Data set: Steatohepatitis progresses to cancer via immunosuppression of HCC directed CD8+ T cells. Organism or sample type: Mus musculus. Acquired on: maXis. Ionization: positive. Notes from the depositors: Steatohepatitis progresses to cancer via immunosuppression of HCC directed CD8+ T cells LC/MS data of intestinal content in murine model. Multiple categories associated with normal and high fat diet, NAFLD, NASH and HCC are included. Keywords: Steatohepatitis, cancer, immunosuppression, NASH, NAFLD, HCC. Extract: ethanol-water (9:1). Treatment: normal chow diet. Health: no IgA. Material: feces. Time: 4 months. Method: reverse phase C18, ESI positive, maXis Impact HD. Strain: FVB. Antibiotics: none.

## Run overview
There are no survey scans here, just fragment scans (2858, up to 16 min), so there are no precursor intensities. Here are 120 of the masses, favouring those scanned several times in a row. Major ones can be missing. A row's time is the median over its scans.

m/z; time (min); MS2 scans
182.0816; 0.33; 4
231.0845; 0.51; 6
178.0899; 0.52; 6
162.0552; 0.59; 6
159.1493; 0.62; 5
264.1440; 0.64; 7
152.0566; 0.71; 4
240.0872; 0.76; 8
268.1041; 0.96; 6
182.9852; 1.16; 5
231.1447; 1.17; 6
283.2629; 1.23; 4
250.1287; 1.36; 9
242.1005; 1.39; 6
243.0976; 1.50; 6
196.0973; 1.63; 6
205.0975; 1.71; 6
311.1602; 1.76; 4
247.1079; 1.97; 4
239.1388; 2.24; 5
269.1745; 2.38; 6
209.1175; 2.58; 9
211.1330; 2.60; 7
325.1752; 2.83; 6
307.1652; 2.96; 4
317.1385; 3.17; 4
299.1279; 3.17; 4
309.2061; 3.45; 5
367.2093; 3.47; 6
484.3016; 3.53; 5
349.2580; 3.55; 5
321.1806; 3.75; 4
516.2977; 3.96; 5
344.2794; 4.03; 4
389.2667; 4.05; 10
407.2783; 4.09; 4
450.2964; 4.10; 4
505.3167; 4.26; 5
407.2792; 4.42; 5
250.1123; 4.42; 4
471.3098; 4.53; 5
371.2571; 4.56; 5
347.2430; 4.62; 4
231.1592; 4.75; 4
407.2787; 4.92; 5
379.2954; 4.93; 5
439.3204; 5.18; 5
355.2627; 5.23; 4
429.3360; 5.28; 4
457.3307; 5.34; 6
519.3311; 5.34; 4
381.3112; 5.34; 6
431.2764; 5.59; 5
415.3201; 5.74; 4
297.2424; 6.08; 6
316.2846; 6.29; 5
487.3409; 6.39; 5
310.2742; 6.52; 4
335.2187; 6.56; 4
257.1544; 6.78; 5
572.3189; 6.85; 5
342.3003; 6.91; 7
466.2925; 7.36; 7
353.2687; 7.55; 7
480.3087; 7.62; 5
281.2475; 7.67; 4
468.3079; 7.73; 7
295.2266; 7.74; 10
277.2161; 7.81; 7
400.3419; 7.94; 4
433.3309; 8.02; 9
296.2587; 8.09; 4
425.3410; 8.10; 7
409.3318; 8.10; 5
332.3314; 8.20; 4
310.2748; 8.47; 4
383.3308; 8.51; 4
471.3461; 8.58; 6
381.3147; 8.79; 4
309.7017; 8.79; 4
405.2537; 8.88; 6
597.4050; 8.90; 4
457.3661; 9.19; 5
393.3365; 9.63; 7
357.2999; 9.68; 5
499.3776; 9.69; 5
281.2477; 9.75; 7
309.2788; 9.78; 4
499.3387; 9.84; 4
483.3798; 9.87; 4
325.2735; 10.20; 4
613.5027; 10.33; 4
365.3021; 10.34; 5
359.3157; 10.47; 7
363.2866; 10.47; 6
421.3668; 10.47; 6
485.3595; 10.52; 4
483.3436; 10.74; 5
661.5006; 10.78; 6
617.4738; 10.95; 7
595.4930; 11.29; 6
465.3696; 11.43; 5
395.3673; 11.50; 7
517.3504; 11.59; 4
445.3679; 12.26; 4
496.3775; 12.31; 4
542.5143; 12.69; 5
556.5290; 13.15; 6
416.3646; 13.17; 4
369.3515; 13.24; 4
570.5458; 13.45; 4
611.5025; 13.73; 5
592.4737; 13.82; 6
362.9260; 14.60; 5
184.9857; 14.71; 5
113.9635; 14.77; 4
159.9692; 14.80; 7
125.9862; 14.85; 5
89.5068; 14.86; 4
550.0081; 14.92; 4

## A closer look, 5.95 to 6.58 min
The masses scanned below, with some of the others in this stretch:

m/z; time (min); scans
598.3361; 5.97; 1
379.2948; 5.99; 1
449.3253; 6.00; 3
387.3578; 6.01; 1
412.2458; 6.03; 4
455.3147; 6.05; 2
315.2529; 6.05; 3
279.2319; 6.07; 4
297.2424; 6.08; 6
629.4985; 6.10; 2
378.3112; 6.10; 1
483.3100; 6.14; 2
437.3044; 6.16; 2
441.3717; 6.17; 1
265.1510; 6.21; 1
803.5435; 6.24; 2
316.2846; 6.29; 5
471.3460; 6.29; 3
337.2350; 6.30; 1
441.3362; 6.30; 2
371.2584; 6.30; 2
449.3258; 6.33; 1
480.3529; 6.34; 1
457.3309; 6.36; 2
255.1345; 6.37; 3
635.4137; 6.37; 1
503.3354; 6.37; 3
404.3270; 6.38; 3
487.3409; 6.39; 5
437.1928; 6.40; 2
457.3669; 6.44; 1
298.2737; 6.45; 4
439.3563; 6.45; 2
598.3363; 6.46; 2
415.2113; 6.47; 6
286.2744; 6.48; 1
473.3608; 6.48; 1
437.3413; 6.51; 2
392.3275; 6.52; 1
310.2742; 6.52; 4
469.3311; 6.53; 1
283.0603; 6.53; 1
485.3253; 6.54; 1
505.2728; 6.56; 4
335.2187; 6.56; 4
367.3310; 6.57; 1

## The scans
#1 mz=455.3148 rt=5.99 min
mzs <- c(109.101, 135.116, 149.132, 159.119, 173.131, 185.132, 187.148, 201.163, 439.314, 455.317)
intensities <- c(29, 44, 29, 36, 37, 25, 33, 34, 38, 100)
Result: By mass alone: 109.101 C8H13+.

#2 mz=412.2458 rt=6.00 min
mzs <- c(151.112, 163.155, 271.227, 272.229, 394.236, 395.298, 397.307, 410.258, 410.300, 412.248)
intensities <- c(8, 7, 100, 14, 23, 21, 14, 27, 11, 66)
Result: Lipid: LPE 13:0 (C18H38NO7P, [M+H]+). Branching and the place of the chain on the backbone are not determined.
Assigned peaks: m/z 151.112 C10H15O+ | m/z 271.227 C16H31O3+ | m/z 394.236 C18H37NO6P+ loss of H2O | m/z 412.248 precursor

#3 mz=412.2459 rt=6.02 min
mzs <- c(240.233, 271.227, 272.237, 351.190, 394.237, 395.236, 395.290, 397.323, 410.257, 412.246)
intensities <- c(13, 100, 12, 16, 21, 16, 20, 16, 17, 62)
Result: Lipid: LPE 13:0 (C18H38NO7P, [M+H]+).
Assigned peaks: m/z 240.233 C15H30NO+ | m/z 271.227 C16H31O3+ | m/z 394.237 C18H37NO6P+ loss of H2O | m/z 412.246 precursor

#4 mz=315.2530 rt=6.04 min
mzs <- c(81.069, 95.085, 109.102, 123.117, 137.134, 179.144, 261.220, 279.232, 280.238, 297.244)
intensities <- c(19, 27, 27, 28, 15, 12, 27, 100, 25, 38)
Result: Composition C18H35O4+; not identified further. May be an in-source fragment. Confidence 1.00.
Assigned peaks: m/z 81.069 C6H9+ | m/z 95.085 C7H11+ | m/z 109.102 C8H13+ | m/z 123.117 C9H15+ | m/z 279.232 C18H31O2+ loss of 2 H2O | m/z 297.244 C18H33O3+ loss of H2O

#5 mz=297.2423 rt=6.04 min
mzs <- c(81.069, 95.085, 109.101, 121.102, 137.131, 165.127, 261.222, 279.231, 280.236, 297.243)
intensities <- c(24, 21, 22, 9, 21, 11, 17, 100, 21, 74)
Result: Composition C18H33O3+; not identified further. May be an in-source fragment. Confidence 1.00.
Assigned peaks: m/z 81.069 C6H9+ | m/z 95.085 C7H11+ | m/z 109.101 C8H13+ | m/z 121.102 C9H13+ | m/z 165.127 C11H17O+ | m/z 261.222 C18H29O+ loss of 2 H2O | m/z 279.231 C18H31O2+ loss of H2O | m/z 297.243 precursor

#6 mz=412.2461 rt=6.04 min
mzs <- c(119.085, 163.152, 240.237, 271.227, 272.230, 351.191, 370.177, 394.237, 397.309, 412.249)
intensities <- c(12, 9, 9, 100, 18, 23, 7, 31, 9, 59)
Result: [M+H]+ of LPE 13:0, C18H38NO7P (rule-based lipid annotation). Branching and the place of the chain on the backbone are not determined.
Assigned peaks: m/z 119.085 C9H11+ | m/z 271.227 C16H31O3+ | m/z 394.237 C18H37NO6P+ loss of H2O | m/z 412.249 precursor

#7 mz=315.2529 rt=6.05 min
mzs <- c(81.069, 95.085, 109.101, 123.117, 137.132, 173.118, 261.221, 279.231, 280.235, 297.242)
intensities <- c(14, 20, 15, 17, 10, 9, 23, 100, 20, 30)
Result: Composition C18H35O4+; not identified further. May be an in-source fragment. Confidence 1.00.
Assigned peaks: m/z 81.069 C6H9+ | m/z 95.085 C7H11+ | m/z 109.101 C8H13+ | m/z 123.117 C9H15+ | m/z 137.132 C10H17+ | m/z 261.221 C18H29O+ loss of 3 H2O | m/z 279.231 C18H31O2+ loss of 2 H2O | m/z 297.242 C18H33O3+ loss of H2O

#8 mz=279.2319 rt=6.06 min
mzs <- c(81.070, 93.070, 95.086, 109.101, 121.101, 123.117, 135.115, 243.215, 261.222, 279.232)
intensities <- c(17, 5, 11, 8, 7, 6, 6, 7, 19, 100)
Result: Composition C18H31O2+; not identified further. Confidence 1.00.
Assigned peaks: m/z 81.070 C6H9+ | m/z 93.070 C7H9+ | m/z 95.086 C7H11+ | m/z 109.101 C8H13+ | m/z 121.101 C9H13+ | m/z 123.117 C9H15+ | m/z 261.222 C18H29O+ loss of H2O | m/z 279.232 precursor

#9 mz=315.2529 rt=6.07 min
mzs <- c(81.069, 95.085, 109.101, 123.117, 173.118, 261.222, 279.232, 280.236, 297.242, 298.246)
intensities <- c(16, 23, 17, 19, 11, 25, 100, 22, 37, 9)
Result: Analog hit: 1beta,3alpha,7alpha-Trihydroxy-5beta-cholan-24-oic Acid | CC(CCC(=O)O)C1CCC2C3C(O)CC4CC(O)CC(O)C4(C)C3CCC12C | [M+H-H2O]+ | delta -76.0313 | -C6H4. Ion formula C18H35O4+. The link is tentative.
Assigned peaks: m/z 81.069 C6H9+ | m/z 95.085 C7H11+ | m/z 109.101 C8H13+ | m/z 123.117 C9H15+ | m/z 261.222 C18H29O+ loss of 3 H2O | m/z 279.232 C18H31O2+ loss of 2 H2O | m/z 297.242 C18H33O3+ loss of H2O

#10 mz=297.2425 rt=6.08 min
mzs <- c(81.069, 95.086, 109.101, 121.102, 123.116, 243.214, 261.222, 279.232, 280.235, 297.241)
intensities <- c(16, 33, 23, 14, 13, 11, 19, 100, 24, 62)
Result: Composition C18H33O3+; not identified further. May be an in-source fragment. Confidence 1.00.
Assigned peaks: m/z 81.069 C6H9+ | m/z 95.086 C7H11+ | m/z 109.101 C8H13+ | m/z 121.102 C9H13+ | m/z 123.116 C9H15+ | m/z 261.222 C18H29O+ loss of 2 H2O | m/z 279.232 C18H31O2+ loss of H2O | m/z 297.241 precursor

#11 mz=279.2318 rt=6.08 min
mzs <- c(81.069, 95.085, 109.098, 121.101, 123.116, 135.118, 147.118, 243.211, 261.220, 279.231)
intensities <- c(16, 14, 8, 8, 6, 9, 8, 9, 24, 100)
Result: Composition C18H31O2+; not identified further.

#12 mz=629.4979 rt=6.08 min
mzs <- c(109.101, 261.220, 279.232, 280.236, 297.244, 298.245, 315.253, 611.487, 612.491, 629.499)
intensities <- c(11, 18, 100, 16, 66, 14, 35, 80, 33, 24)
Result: Composition C36H69O8+; not identified further. Confidence 0.93.
Assigned peaks: m/z 109.101 C8H13+ | m/z 261.220 C18H29O+ | m/z 279.232 C18H31O2+ | m/z 315.253 C18H35O4+ | m/z 611.487 C36H67O7+ loss of H2O | m/z 629.499 precursor

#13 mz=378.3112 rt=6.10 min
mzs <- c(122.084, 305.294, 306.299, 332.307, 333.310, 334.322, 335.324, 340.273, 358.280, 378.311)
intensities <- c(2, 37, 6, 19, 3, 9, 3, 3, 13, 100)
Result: Neutral losses: CO2 to 334.322, CH2O2 to 332.307.

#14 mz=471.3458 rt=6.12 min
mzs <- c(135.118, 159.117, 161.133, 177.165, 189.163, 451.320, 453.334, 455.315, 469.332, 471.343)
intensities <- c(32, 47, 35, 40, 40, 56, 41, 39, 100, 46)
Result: Composition C30H47O4+; not identified further.

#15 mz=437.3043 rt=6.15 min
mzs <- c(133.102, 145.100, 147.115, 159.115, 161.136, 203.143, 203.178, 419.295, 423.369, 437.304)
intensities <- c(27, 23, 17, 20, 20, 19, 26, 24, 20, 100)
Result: Composition C29H41O3+; not identified further.

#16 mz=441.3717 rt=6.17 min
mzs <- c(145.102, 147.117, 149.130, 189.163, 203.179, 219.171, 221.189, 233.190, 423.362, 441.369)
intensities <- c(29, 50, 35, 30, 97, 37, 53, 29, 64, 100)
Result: Possibly a dimer of the ion at 221.189. Neutral losses: H2O to 423.362. Ranked ion formulas (unconfirmed): C30H49O2+, score 0.93. Assuming C30H49O2+: fragment formulas: 423.362 C30H47O+, 233.190 C16H25O+, 221.189 C15H25O+, 203.179 C15H23+, 189.163 C14H21+, 147.117 C11H15+, 145.102 C11H13+.

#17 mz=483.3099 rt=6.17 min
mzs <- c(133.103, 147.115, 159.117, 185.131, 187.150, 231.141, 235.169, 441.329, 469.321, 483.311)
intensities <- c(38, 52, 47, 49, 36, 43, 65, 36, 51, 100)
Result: Ion formula probably C30H43O5+. Another ion of the same compound would help confirm this.

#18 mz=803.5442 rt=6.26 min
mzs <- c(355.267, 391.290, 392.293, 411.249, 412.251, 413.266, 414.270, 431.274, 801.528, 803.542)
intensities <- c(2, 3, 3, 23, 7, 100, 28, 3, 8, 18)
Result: Composition C48H76NaO8+; not identified further. Confidence 1.00.
Assigned peaks: m/z 411.249 C24H36NaO4+ | m/z 413.266 C24H38NaO4+ | m/z 803.542 precursor

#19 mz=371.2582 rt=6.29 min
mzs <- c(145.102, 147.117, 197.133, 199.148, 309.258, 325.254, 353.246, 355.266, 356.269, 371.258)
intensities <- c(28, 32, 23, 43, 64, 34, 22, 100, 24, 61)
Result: Composition C24H35O3+; not identified further.

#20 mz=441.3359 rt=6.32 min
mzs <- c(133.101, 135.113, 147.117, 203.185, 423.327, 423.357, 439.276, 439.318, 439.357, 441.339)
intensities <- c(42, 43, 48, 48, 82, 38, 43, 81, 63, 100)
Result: Neutral losses: H2O to 423.327. By mass alone: 147.117 C11H15+, 135.113 C5H15N2O2+, 133.101 C10H13+.

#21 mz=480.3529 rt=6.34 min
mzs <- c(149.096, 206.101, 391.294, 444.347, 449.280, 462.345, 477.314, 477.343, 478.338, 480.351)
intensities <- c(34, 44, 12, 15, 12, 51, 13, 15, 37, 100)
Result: Ion formula probably C24H50NO8+. A better scan would help confirm this.

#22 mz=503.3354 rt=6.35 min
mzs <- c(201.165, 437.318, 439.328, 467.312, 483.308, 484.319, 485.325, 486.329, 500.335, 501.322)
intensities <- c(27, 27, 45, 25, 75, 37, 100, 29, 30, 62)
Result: Composition C30H47O6+; not identified further.

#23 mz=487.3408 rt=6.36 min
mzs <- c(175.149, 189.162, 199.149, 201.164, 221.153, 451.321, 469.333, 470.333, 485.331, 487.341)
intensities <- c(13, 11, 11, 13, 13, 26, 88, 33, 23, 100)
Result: Composition C30H47O5+; not identified further. Confidence 1.00.
Assigned peaks: m/z 175.149 C13H19+ | m/z 199.149 C15H19+ | m/z 201.164 C15H21+ | m/z 221.153 C14H21O2+ | m/z 451.321 C30H43O3+ loss of 2 H2O | m/z 469.333 C30H45O4+ loss of H2O | m/z 487.341 precursor

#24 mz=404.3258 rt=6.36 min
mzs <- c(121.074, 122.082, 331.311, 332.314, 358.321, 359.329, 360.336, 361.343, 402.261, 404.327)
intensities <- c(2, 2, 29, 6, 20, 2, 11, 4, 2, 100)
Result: Ion C24H42N3O2+, likely [M+H]+ of C24H41N3O2; structure open. Confidence 0.92. Class: Carboxylic acids and derivatives.
Structure candidates for C24H41N3O2 [M+H]+, most likely first: CCCCCCCCC=CCCCCCCCC1NC(C(=O)O)Cc2[nH]cnc21 (in silico) (20%) | not listed (80%)
Assigned peaks: m/z 331.311 C22H39N2+ loss of C2H3NO2 | m/z 358.321 C23H40N3+ loss of CH2O2 | m/z 360.336 C23H42N3+ loss of CO2 | m/z 404.327 precursor

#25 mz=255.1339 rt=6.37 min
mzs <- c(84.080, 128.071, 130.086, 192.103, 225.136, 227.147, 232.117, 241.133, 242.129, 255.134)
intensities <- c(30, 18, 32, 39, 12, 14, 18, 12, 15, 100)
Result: Ion C12H19N2O4+, likely [M+H]+ of C12H18N2O4; structure open.

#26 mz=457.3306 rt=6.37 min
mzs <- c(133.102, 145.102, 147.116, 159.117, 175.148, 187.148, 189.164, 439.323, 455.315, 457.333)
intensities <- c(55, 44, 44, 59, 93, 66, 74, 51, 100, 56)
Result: Composition C29H45O4+; not identified further.

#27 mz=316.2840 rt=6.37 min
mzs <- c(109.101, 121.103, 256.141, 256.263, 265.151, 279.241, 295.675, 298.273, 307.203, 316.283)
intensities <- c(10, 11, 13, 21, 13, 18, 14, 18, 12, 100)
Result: Neutral losses: H2O to 298.273, C2H4O2 to 256.263. By mass alone: 109.101 C8H13+.

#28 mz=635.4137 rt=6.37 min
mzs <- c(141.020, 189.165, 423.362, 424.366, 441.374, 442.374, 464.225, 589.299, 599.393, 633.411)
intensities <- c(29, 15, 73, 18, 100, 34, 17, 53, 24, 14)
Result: Composition C36H59O9+; not identified further. A better scan would help confirm this. Confidence 0.95.
Assigned peaks: m/z 189.165 C14H21+ | m/z 423.362 C30H47O+ | m/z 441.374 C30H49O2+ | m/z 599.393 C36H55O7+ loss of 2 H2O

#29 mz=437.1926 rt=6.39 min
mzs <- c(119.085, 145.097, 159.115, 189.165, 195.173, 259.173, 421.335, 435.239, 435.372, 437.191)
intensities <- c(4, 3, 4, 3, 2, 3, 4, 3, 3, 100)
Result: Ion formula probably C24H30NaO6+.

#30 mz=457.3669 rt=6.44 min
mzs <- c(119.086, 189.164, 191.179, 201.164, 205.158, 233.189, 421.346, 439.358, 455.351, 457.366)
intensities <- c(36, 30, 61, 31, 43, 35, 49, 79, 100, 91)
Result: Ion C30H49O3+, likely [M+H]+ of C30H48O3; structure open. Confidence 0.94.
Assigned peaks: m/z 119.086 C9H11+ | m/z 189.164 C14H21+ | m/z 191.179 C14H23+ | m/z 201.164 C15H21+ | m/z 205.158 C14H21O+ | m/z 233.189 C16H25O+ | m/z 421.346 C30H45O+ loss of 2 H2O | m/z 439.358 C30H47O2+ loss of H2O | m/z 457.366 precursor

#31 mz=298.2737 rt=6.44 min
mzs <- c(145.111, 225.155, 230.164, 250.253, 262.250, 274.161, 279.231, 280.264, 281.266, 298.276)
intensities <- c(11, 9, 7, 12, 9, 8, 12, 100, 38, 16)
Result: Composition C18H36NO2+; not identified further. Confidence 0.99.
Structure candidates for C18H35NO2 [M+H]+, most likely first: Cassine, CC(=O)CCCCCCCCCCC1CCC(O)C(C)N1 (14%) | not listed (86%)
Assigned peaks: m/z 250.253 C17H32N+ loss of CH4O2 | m/z 280.264 C18H34NO+ loss of H2O | m/z 298.276 precursor

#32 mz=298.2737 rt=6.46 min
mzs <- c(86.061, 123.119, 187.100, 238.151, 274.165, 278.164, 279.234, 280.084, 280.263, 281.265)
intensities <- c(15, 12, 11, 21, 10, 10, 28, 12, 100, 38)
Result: Composition C18H36NO2+; not identified further.

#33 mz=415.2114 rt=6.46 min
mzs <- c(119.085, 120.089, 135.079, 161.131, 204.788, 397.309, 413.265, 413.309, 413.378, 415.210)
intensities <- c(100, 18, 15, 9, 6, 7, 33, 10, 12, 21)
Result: Ion C24H31O6+, likely [M+H]+ of C24H30O6; structure open. Confidence 0.72.
Assigned peaks: m/z 119.085 C9H11+ | m/z 415.210 precursor

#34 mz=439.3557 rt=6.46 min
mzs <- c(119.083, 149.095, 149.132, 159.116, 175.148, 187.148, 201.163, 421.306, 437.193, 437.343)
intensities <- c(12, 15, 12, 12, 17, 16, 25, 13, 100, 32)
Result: Ion formula probably C30H47O2+. A better scan would help confirm this.

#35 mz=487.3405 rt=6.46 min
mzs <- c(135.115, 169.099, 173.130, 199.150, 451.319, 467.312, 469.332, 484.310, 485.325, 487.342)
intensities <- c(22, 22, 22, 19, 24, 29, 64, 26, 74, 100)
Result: Composition C30H47O5+; not identified further.

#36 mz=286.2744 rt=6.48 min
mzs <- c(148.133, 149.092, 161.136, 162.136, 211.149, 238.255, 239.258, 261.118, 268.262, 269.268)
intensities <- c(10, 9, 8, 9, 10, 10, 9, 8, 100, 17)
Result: Composition C17H36NO2+; not identified further.

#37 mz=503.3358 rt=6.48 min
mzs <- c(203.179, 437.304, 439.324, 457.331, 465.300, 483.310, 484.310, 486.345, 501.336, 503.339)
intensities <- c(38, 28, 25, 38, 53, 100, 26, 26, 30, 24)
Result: Ion C30H47O6+, likely [M+H]+ of C30H46O6; structure open.

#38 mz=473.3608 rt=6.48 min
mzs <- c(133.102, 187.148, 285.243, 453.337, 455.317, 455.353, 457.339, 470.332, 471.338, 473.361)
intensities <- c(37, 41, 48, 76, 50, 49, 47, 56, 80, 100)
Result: Ion formula probably C30H49O4+.

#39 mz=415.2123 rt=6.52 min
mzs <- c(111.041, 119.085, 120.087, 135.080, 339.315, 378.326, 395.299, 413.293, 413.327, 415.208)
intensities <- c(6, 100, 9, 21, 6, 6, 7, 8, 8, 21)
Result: Ion formula probably C24H31O6+. Confidence 0.60.
Structure candidates for C24H32O7 [M+H-H2O]+, most likely first: COCC(Cc1ccc(OC)c(OC)c1)C(COC)Cc1cc(OC)c2c(c1)OCO2 (10%) | not listed (90%)
Assigned peaks: m/z 119.085 C9H11+ | m/z 135.080 C9H11O+ | m/z 415.208 precursor

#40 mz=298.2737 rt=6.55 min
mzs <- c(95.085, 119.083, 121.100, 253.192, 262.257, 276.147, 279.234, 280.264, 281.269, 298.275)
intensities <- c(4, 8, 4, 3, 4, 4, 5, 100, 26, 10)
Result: Composition C18H36NO2+; not identified further. A better scan would help confirm this. Confidence 0.98.
Assigned peaks: m/z 280.264 C18H34NO+ loss of H2O | m/z 298.275 precursor

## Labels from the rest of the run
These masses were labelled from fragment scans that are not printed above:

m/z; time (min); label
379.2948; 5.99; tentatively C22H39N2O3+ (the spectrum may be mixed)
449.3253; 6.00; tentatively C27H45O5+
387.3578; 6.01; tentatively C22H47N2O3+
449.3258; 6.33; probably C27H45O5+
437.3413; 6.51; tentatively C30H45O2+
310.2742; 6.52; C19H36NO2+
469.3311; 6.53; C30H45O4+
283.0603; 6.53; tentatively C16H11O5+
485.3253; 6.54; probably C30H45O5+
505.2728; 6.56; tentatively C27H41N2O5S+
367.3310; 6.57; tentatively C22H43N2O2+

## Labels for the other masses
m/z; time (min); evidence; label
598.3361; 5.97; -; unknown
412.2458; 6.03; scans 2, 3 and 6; LPE 13:0, C18H38NO7P [M+H]+
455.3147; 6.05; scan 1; unknown
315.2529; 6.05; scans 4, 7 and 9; C18H35O4+
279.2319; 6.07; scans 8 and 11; C18H31O2+
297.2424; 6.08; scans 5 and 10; C18H33O3+
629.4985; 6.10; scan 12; C36H69O8+
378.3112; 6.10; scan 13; unknown
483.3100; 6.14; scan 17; tentatively C30H43O5+
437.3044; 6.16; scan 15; probably C29H41O3+
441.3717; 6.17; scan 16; unknown
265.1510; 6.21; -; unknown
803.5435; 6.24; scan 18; C48H76NaO8+
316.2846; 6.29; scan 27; unknown
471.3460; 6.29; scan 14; probably C30H47O4+
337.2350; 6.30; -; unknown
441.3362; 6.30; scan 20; unknown
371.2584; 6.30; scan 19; probably C24H35O3+
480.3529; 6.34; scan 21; tentatively C24H50NO8+
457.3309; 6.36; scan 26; probably C29H45O4+
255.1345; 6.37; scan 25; probably C12H18N2O4 [M+H]+
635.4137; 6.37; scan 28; probably C36H59O9+
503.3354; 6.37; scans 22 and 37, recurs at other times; probably C30H46O6 [M+H]+ (perhaps background, or a peak's tail)
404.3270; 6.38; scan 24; probably C24H41N3O2 [M+H]+
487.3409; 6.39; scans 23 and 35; C30H47O5+
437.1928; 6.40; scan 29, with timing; probably [M+Na]+ of the molecule that gives 415.2113 (C24H30O6)
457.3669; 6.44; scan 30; probably C30H48O3 [M+H]+
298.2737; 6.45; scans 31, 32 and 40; C18H36NO2+
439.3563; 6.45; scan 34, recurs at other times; tentatively C30H47O2+ (perhaps background, or a peak's tail)
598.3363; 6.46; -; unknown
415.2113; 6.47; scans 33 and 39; probably C24H30O6 [M+H]+
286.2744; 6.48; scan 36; probably C17H36NO2+
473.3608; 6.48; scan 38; tentatively C30H49O4+
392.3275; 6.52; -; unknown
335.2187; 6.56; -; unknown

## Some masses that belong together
- At 6.47 min, 2 masses probably come from one molecule, C24H30O6: 415.2113 [M+H]+ and 437.1928 [M+Na]+.